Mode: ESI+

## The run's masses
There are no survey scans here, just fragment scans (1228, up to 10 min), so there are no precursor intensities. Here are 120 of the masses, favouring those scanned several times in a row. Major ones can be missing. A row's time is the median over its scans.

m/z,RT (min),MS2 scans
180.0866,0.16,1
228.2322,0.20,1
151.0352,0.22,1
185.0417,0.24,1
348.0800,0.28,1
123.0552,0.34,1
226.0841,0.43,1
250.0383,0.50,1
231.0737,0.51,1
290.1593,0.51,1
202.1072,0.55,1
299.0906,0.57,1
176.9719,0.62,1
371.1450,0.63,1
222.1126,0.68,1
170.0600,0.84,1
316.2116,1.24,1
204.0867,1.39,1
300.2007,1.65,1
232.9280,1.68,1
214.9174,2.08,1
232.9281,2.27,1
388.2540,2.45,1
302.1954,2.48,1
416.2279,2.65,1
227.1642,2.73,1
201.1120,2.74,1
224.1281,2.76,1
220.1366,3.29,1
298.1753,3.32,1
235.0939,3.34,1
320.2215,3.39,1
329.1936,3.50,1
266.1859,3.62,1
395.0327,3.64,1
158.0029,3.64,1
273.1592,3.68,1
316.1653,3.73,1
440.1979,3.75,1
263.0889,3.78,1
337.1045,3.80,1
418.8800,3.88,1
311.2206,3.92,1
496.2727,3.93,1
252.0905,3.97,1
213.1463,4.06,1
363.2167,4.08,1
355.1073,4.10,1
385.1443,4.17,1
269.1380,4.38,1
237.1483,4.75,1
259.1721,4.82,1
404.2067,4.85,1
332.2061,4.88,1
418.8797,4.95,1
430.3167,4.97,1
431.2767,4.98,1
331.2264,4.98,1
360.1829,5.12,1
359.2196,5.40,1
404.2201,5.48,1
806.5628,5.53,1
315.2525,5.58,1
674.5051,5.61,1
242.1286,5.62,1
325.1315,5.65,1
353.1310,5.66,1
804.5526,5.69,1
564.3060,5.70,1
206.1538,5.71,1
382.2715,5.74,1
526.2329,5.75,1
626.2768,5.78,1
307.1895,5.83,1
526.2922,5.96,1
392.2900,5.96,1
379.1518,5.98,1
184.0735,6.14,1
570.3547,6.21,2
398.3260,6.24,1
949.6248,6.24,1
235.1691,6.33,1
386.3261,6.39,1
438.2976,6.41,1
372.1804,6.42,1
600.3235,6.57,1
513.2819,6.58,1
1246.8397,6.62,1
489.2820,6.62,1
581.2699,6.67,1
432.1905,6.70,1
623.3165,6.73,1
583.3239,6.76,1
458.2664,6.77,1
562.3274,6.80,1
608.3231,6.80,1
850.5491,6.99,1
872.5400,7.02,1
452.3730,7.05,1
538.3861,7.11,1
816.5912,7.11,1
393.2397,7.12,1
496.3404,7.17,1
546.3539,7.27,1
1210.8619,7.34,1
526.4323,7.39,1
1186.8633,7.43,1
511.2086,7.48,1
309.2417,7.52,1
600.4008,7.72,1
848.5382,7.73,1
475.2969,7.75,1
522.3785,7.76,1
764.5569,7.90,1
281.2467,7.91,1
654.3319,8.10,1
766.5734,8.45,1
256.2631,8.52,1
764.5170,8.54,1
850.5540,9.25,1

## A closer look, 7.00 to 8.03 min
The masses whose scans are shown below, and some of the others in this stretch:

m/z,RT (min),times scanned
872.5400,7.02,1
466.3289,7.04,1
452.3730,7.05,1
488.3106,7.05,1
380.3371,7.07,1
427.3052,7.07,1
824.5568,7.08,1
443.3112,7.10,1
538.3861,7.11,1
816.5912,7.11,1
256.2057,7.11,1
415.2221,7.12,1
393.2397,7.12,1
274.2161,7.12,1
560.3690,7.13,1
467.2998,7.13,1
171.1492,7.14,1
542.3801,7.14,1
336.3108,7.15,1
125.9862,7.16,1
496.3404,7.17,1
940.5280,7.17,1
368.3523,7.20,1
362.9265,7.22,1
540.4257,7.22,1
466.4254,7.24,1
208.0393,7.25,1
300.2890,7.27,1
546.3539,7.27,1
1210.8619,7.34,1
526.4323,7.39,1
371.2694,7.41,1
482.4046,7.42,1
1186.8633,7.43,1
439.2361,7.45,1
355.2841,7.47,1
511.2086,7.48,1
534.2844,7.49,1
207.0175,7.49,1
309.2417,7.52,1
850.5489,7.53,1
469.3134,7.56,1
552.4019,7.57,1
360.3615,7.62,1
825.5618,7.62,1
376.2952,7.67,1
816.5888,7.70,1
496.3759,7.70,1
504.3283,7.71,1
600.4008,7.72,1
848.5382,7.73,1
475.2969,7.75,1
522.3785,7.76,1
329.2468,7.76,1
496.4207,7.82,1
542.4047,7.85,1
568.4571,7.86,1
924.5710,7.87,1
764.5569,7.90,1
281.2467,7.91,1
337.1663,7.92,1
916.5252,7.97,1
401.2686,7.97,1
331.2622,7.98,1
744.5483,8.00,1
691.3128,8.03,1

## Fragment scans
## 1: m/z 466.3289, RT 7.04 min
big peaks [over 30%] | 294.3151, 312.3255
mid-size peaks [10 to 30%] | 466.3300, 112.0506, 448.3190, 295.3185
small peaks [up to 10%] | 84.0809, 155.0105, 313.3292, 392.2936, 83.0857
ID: Likely the lipid LPE O-18:1 (C23H48NO6P, [M+H]+).
Assigned peaks:
  84.0809 = C5H10N+
  155.0105 = C3H8O5P+
  294.3151 = C20H40N+
  312.3255 = C20H42NO+
  392.2936 = C20H43NO4P+
  448.3190 = C23H47NO5P+
  466.3300 = precursor

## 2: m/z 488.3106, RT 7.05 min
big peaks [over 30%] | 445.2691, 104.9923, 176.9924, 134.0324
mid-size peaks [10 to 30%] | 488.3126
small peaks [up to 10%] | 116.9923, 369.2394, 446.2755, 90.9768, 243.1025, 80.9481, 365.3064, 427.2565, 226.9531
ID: Appears at about the same time as scan 1, and together they fit one molecule, C23H48NO6P, as [M+H]+ there and [M+Na]+ here. A weak lead: LPE O-18:1, C23H48NO6P, [M+Na]+.
Assigned peaks:
  176.9924 = C3H7NaO5P+
  445.2691 = C21H43NaO6P+
  488.3126 = precursor

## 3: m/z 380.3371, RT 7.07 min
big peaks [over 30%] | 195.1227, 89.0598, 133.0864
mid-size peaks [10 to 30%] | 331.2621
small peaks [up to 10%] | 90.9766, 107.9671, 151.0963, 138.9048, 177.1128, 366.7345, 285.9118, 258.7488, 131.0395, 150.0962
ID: Tentatively 3,6,9,12-Tetraoxatetracosan-1-ol, CCCCCCCCCCCCOCCOCCOCCOCCO or a related isomer (C20H42O5, [M+NH4]+).
Assigned peaks:
  151.0963 = C6H15O4+
  195.1227 = C8H19O5+

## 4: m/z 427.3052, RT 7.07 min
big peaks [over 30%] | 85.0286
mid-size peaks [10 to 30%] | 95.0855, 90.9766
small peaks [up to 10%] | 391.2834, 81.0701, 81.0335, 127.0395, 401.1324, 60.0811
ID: Best ion formula, uncertain: C24H43O6+.
Assigned peaks:
  81.0335 = C5H5O+
  81.0701 = C6H9+
  85.0286 = C4H5O2+
  95.0855 = C7H11+
  127.0395 = C6H7O3+
  391.2834 = C24H39O4+

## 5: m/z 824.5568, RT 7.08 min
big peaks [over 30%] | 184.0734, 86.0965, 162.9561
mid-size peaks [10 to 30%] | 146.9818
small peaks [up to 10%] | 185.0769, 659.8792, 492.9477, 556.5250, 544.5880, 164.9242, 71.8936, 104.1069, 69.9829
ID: By mass alone: 104.1069 C5H14NO+, 86.0965 C5H12N+.

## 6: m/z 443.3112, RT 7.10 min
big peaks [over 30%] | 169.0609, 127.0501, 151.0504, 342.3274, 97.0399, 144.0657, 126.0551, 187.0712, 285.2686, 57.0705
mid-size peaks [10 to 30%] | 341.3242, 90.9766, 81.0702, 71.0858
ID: Best ion formula, uncertain: C23H43N2O6+.
Assigned peaks:
  57.0705 = C4H9+
  71.0858 = C5H11+
  81.0702 = C6H9+
  97.0399 = C4H5N2O+
  126.0551 = C6H8NO2+
  127.0501 = C5H7N2O2+
  144.0657 = C6H10NO3+
  151.0504 = C7H7N2O2+
  169.0609 = C7H9N2O3+
  187.0712 = C7H11N2O4+

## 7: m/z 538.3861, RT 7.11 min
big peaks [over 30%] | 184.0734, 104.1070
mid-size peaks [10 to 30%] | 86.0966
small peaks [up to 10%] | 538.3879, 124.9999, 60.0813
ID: Lipid: LPC 19:0 (C27H56NO7P, [M+H]+).
Assigned peaks:
  86.0966 = C5H12N+
  104.1070 = C5H14NO+
  124.9999 = C2H6O4P+
  184.0734 = C5H15NO4P+
  538.3879 = precursor

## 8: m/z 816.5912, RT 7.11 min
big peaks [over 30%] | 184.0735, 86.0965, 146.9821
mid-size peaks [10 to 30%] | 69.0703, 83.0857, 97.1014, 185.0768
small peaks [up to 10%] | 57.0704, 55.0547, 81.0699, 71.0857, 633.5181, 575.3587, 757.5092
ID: Best ion formula, uncertain: C46H84NNaO7P+. Class: Glycerophospholipids.
Assigned peaks:
  55.0547 = C4H7+
  57.0704 = C4H9+
  69.0703 = C5H9+
  71.0857 = C5H11+
  81.0699 = C6H9+
  83.0857 = C6H11+
  86.0965 = C5H12N+
  97.1014 = C7H13+
  146.9821 = C2H5NaO4P+

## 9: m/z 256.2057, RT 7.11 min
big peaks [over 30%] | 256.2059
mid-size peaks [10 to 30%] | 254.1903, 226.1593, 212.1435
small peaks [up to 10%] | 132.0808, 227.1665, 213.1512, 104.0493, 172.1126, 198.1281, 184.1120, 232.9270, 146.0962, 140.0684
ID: Best ion formula, uncertain: C18H26N+.
Assigned peaks:
  104.0493 = C7H6N+
  132.0808 = C9H10N+
  146.0962 = C10H12N+
  172.1126 = C12H14N+
  184.1120 = C13H14N+
  198.1281 = C14H16N+
  212.1435 = C15H18N+
  213.1512 = C15H19N+•
  226.1593 = C16H20N+
  227.1665 = C16H21N+•
  256.2059 = precursor

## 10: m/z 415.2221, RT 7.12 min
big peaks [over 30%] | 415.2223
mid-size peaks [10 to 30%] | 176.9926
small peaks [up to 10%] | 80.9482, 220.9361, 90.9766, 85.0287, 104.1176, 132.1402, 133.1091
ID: Tentatively CPA(16:0/0:0), CCCCCCCCCCCCCCCC(=O)OCC1COP(=O)(O)O1 or a related isomer (C19H37O6P, [M+Na]+).
Assigned peaks:
  85.0287 = C4H5O2+
  176.9926 = C3H7NaO5P+
  415.2223 = precursor

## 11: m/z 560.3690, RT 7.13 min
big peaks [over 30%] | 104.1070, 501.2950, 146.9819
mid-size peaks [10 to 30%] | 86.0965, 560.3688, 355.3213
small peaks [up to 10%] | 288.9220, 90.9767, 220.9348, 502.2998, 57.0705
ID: Elutes with scan 7, and the two masses fit one molecule, C27H56NO7P, as [M+H]+ there and [M+Na]+ here. Likely the lipid LPC 19:0 (C27H56NO7P, [M+Na]+).
Assigned peaks:
  86.0965 = C5H12N+
  104.1070 = C5H14NO+
  146.9819 = C2H5NaO4P+
  355.3213 = C22H43O3+
  501.2950 = C24H47NaO7P+
  560.3688 = precursor

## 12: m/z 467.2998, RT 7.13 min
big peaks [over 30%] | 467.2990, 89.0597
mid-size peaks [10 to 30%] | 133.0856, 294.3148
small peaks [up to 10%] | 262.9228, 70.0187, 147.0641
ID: Best ion formula, uncertain: C26H43O7+.
Chance of each structure for C26H42O7 [M+H]+:
  C=CC(=O)OC(CCCCCCCCC)(COCCOCCOCCO)Oc1ccccc1, p=0.21
  CCCCCCCCCCc1ccc(OCC2COCCOCCOCCO2)c(C(=O)O)c1, p=0.10
  CCCCCCCCCC=C(OCCOCCOCCOCCO)C(=O)Oc1ccccc1, p=0.05
  CCCCCCCCCCOCCOCCOCCOCCOC(=O)C(=O)c1ccccc1, p=0.04
  CCCCCCCCCCCCOCCOCCOCCOC(=O)c1ccccc1C(=O)O, p=0.04
  not listed, p=0.56

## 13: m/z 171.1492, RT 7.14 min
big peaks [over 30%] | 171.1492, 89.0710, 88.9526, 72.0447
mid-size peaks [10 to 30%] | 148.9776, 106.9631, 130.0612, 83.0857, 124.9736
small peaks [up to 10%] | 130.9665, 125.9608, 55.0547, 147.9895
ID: Likely formula C9H18N2O ([M+H]+, ion C9H19N2O+).
Assigned peaks:
  55.0547 = C4H7+
  72.0447 = C3H6NO+
  83.0857 = C6H11+
  89.0710 = C3H9N2O+
  171.1492 = precursor
Chance of each structure for C9H18N2O [M+H]+:
  3-Cyclohexyl-1,1-dimethylurea, CN(C)C(=O)NC1CCCCC1, p=0.31
  1-Cyclohexyl-3-ethylurea, CCNC(=O)NC1CCCCC1, p=0.04
  not listed, p=0.65

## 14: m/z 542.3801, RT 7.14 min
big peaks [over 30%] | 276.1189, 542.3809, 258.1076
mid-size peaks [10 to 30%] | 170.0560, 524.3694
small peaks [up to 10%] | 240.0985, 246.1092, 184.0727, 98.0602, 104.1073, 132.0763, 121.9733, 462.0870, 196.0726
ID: Likely formula C28H51N3O7 ([M+H]+, ion C28H52N3O7+).
Assigned peaks:
  98.0602 = C5H8NO+
  104.1073 = C5H14NO+
  132.0763 = C4H10N3O2+
  170.0560 = C6H8N3O3+
  240.0985 = C10H14N3O4+
  246.1092 = C9H16N3O5+
  258.1076 = C10H16N3O5+
  276.1189 = C10H18N3O6+
  524.3694 = C28H50N3O6+
  542.3809 = precursor

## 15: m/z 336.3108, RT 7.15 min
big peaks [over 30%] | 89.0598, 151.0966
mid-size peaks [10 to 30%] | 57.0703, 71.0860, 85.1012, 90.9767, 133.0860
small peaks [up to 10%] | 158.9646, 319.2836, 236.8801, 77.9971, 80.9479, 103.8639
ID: [M+NH4]+ of C18H38O4; probably Triethylene Glycol Monododecyl Ether, CCCCCCCCCCCCOCCOCCOCCO or a near isomer.
Assigned peaks:
  57.0703 = C4H9+
  71.0860 = C5H11+
  85.1012 = C6H13+
  151.0966 = C6H15O4+
  319.2836 = C18H39O4+

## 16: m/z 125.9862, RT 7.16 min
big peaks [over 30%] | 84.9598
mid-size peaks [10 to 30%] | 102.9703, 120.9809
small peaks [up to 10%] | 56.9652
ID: Likely calcium adduct ion: CaC3H4NO2+.

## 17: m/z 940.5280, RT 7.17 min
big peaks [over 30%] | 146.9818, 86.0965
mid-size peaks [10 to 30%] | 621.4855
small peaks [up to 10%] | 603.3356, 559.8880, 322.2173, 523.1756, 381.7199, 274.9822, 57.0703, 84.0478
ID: By mass alone: 86.0965 C5H12N+, 57.0703 C4H9+. Often a marker: 86.0965 (leucine or isoleucine immonium); isomers are possible.

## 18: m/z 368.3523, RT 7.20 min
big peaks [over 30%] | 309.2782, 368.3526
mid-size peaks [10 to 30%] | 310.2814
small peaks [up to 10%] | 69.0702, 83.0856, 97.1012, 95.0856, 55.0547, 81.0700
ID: A weak lead: FA 18:1 ester of choline, C23H46NO2, [M]+.
Assigned peaks:
  55.0547 = C4H7+
  69.0702 = C5H9+
  83.0856 = C6H11+
  95.0856 = C7H11+
  97.1012 = C7H13+
  309.2782 = C20H37O2+
  368.3526 = precursor

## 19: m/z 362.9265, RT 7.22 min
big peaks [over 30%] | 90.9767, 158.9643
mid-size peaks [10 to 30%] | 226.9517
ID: Reads as salt cluster ion.

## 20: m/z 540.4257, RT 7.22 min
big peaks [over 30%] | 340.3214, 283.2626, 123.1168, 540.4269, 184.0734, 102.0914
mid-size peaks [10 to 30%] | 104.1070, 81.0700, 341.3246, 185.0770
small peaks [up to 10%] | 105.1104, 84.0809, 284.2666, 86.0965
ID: Formula candidates: C31H58NO6+ 0.81. If C31H58NO6+: peaks explained: 340.3214 C21H42NO2+, 283.2626 C18H35O2+, 123.1168 C9H15+, 81.0700 C6H9+.

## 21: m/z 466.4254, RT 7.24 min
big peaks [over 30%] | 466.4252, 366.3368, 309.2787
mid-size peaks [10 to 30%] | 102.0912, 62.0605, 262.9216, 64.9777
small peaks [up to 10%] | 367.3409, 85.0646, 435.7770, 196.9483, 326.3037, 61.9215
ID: Likely formula C29H55NO3 ([M+H]+, ion C29H56NO3+).
Assigned peaks:
  62.0605 = C2H8NO+
  85.0646 = C5H9O+
  102.0912 = C5H12NO+
  309.2787 = C20H37O2+
  366.3368 = C23H44NO2+
  466.4252 = precursor
Chance of each structure for C29H55NO3 [M+H]+:
  CCCCCCCCC=CCCCCCCCC(=O)OCCN1C(C)(C)CC(O)CC1(C)C (in silico), p=0.18
  not listed, p=0.82

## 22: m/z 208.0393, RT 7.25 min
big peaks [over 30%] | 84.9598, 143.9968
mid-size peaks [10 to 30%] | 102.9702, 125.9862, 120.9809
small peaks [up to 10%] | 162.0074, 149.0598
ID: Likely calcium adduct ion: CaC7H10N3O2+.

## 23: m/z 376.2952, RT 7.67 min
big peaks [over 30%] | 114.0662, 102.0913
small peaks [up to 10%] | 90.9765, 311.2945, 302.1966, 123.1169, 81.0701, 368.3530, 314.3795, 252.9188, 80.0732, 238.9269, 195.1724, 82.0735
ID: By mass alone: 123.1169 C9H15+, 114.0662 C4H8N3O+, 102.0913 C5H12NO+, 81.0701 C6H9+. Formula candidates: C22H38N3O2+ 0.35.

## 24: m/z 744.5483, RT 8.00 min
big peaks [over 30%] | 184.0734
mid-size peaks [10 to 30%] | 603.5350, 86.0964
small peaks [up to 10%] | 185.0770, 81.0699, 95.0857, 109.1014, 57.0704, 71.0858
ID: By mass alone: 109.1014 C8H13+, 95.0857 C7H11+, 86.0964 C5H12N+, 81.0699 C6H9+, 57.0704 C4H9+.

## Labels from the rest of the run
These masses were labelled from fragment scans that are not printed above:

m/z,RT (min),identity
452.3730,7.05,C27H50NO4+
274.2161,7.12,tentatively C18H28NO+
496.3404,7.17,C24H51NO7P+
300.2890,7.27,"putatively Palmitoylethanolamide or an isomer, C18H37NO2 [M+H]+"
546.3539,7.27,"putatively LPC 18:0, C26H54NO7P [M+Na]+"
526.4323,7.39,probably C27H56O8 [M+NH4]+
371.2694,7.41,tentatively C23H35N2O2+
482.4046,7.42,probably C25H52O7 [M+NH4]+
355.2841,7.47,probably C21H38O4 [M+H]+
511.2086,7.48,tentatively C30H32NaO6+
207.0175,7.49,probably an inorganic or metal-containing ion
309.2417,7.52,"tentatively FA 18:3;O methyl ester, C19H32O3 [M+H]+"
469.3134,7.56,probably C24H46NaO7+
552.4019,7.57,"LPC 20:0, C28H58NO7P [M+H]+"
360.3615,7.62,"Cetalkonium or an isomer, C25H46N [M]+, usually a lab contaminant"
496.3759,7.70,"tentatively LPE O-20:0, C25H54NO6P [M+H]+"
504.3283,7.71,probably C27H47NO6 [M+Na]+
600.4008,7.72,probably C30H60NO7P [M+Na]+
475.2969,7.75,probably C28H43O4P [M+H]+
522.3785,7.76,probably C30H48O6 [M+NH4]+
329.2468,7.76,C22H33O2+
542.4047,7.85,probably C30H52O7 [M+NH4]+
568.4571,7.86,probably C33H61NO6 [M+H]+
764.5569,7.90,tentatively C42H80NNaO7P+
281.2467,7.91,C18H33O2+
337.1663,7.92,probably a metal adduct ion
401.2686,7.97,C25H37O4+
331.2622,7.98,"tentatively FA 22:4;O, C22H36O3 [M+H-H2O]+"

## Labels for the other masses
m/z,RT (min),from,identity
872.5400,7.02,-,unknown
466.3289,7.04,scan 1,"likely LPE O-18:1, C23H48NO6P [M+H]+"
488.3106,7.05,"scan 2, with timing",probably [M+Na]+ of the molecule that gives 466.3289 (likely LPE O-18:1)
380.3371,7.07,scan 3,"tentatively 3,6,9,12-Tetraoxatetracosan-1-ol or an isomer, C20H42O5 [M+NH4]+, usually a lab contaminant"
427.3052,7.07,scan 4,tentatively C24H43O6+
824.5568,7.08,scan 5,unknown
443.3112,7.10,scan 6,tentatively C23H43N2O6+
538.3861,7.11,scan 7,"LPC 19:0, C27H56NO7P [M+H]+"
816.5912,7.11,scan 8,tentatively C46H84NNaO7P+
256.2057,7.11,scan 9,tentatively C18H26N+
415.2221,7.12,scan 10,"tentatively CPA(16:0/0:0) or an isomer, C19H37O6P [M+Na]+"
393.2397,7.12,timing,probably [M+H]+ of the molecule that gives 415.2221 (tentatively CPA(16:0/0:0) or an isomer)
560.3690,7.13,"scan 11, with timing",probably [M+Na]+ of the molecule that gives 538.3861 (LPC 19:0)
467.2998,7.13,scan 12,tentatively C26H43O7+
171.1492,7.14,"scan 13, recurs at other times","probably C9H18N2O [M+H]+ (perhaps background, or a peak's tail)"
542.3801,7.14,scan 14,probably C28H51N3O7 [M+H]+
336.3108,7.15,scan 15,"likely Triethylene Glycol Monododecyl Ether or an isomer, C18H38O4 [M+NH4]+, usually a lab contaminant"
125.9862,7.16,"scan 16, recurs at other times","probably a calcium adduct ion (perhaps background, or a peak's tail)"
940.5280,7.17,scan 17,unknown
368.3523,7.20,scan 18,"tentatively FA 18:1 ester of choline, C23H46NO2 [M]+"
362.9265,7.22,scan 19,probably a salt cluster ion
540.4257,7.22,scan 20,unknown
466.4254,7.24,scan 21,probably C29H55NO3 [M+H]+
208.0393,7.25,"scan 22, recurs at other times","probably a calcium adduct ion (perhaps background, or a peak's tail)"
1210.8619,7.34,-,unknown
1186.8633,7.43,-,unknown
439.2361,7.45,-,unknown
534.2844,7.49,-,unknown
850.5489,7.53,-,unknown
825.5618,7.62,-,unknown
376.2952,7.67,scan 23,unknown
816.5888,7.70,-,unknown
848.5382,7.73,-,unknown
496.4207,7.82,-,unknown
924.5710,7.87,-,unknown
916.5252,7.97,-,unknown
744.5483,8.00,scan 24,unknown
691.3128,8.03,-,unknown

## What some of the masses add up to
- At 7.04 min, 2 masses probably come from one molecule, likely LPE O-18:1 (C23H48NO6P): 466.3289 [M+H]+ and 488.3106 [M+Na]+.
- At 7.11 min, 2 masses probably come from one molecule, LPC 19:0 (C27H56NO7P): 538.3861 [M+H]+ and 560.3690 [M+Na]+.
- At 7.12 min, 2 masses probably come from one molecule, tentatively CPA(16:0/0:0) or an isomer (C19H37O6P): 415.2221 [M+Na]+ and 393.2397 [M+H]+.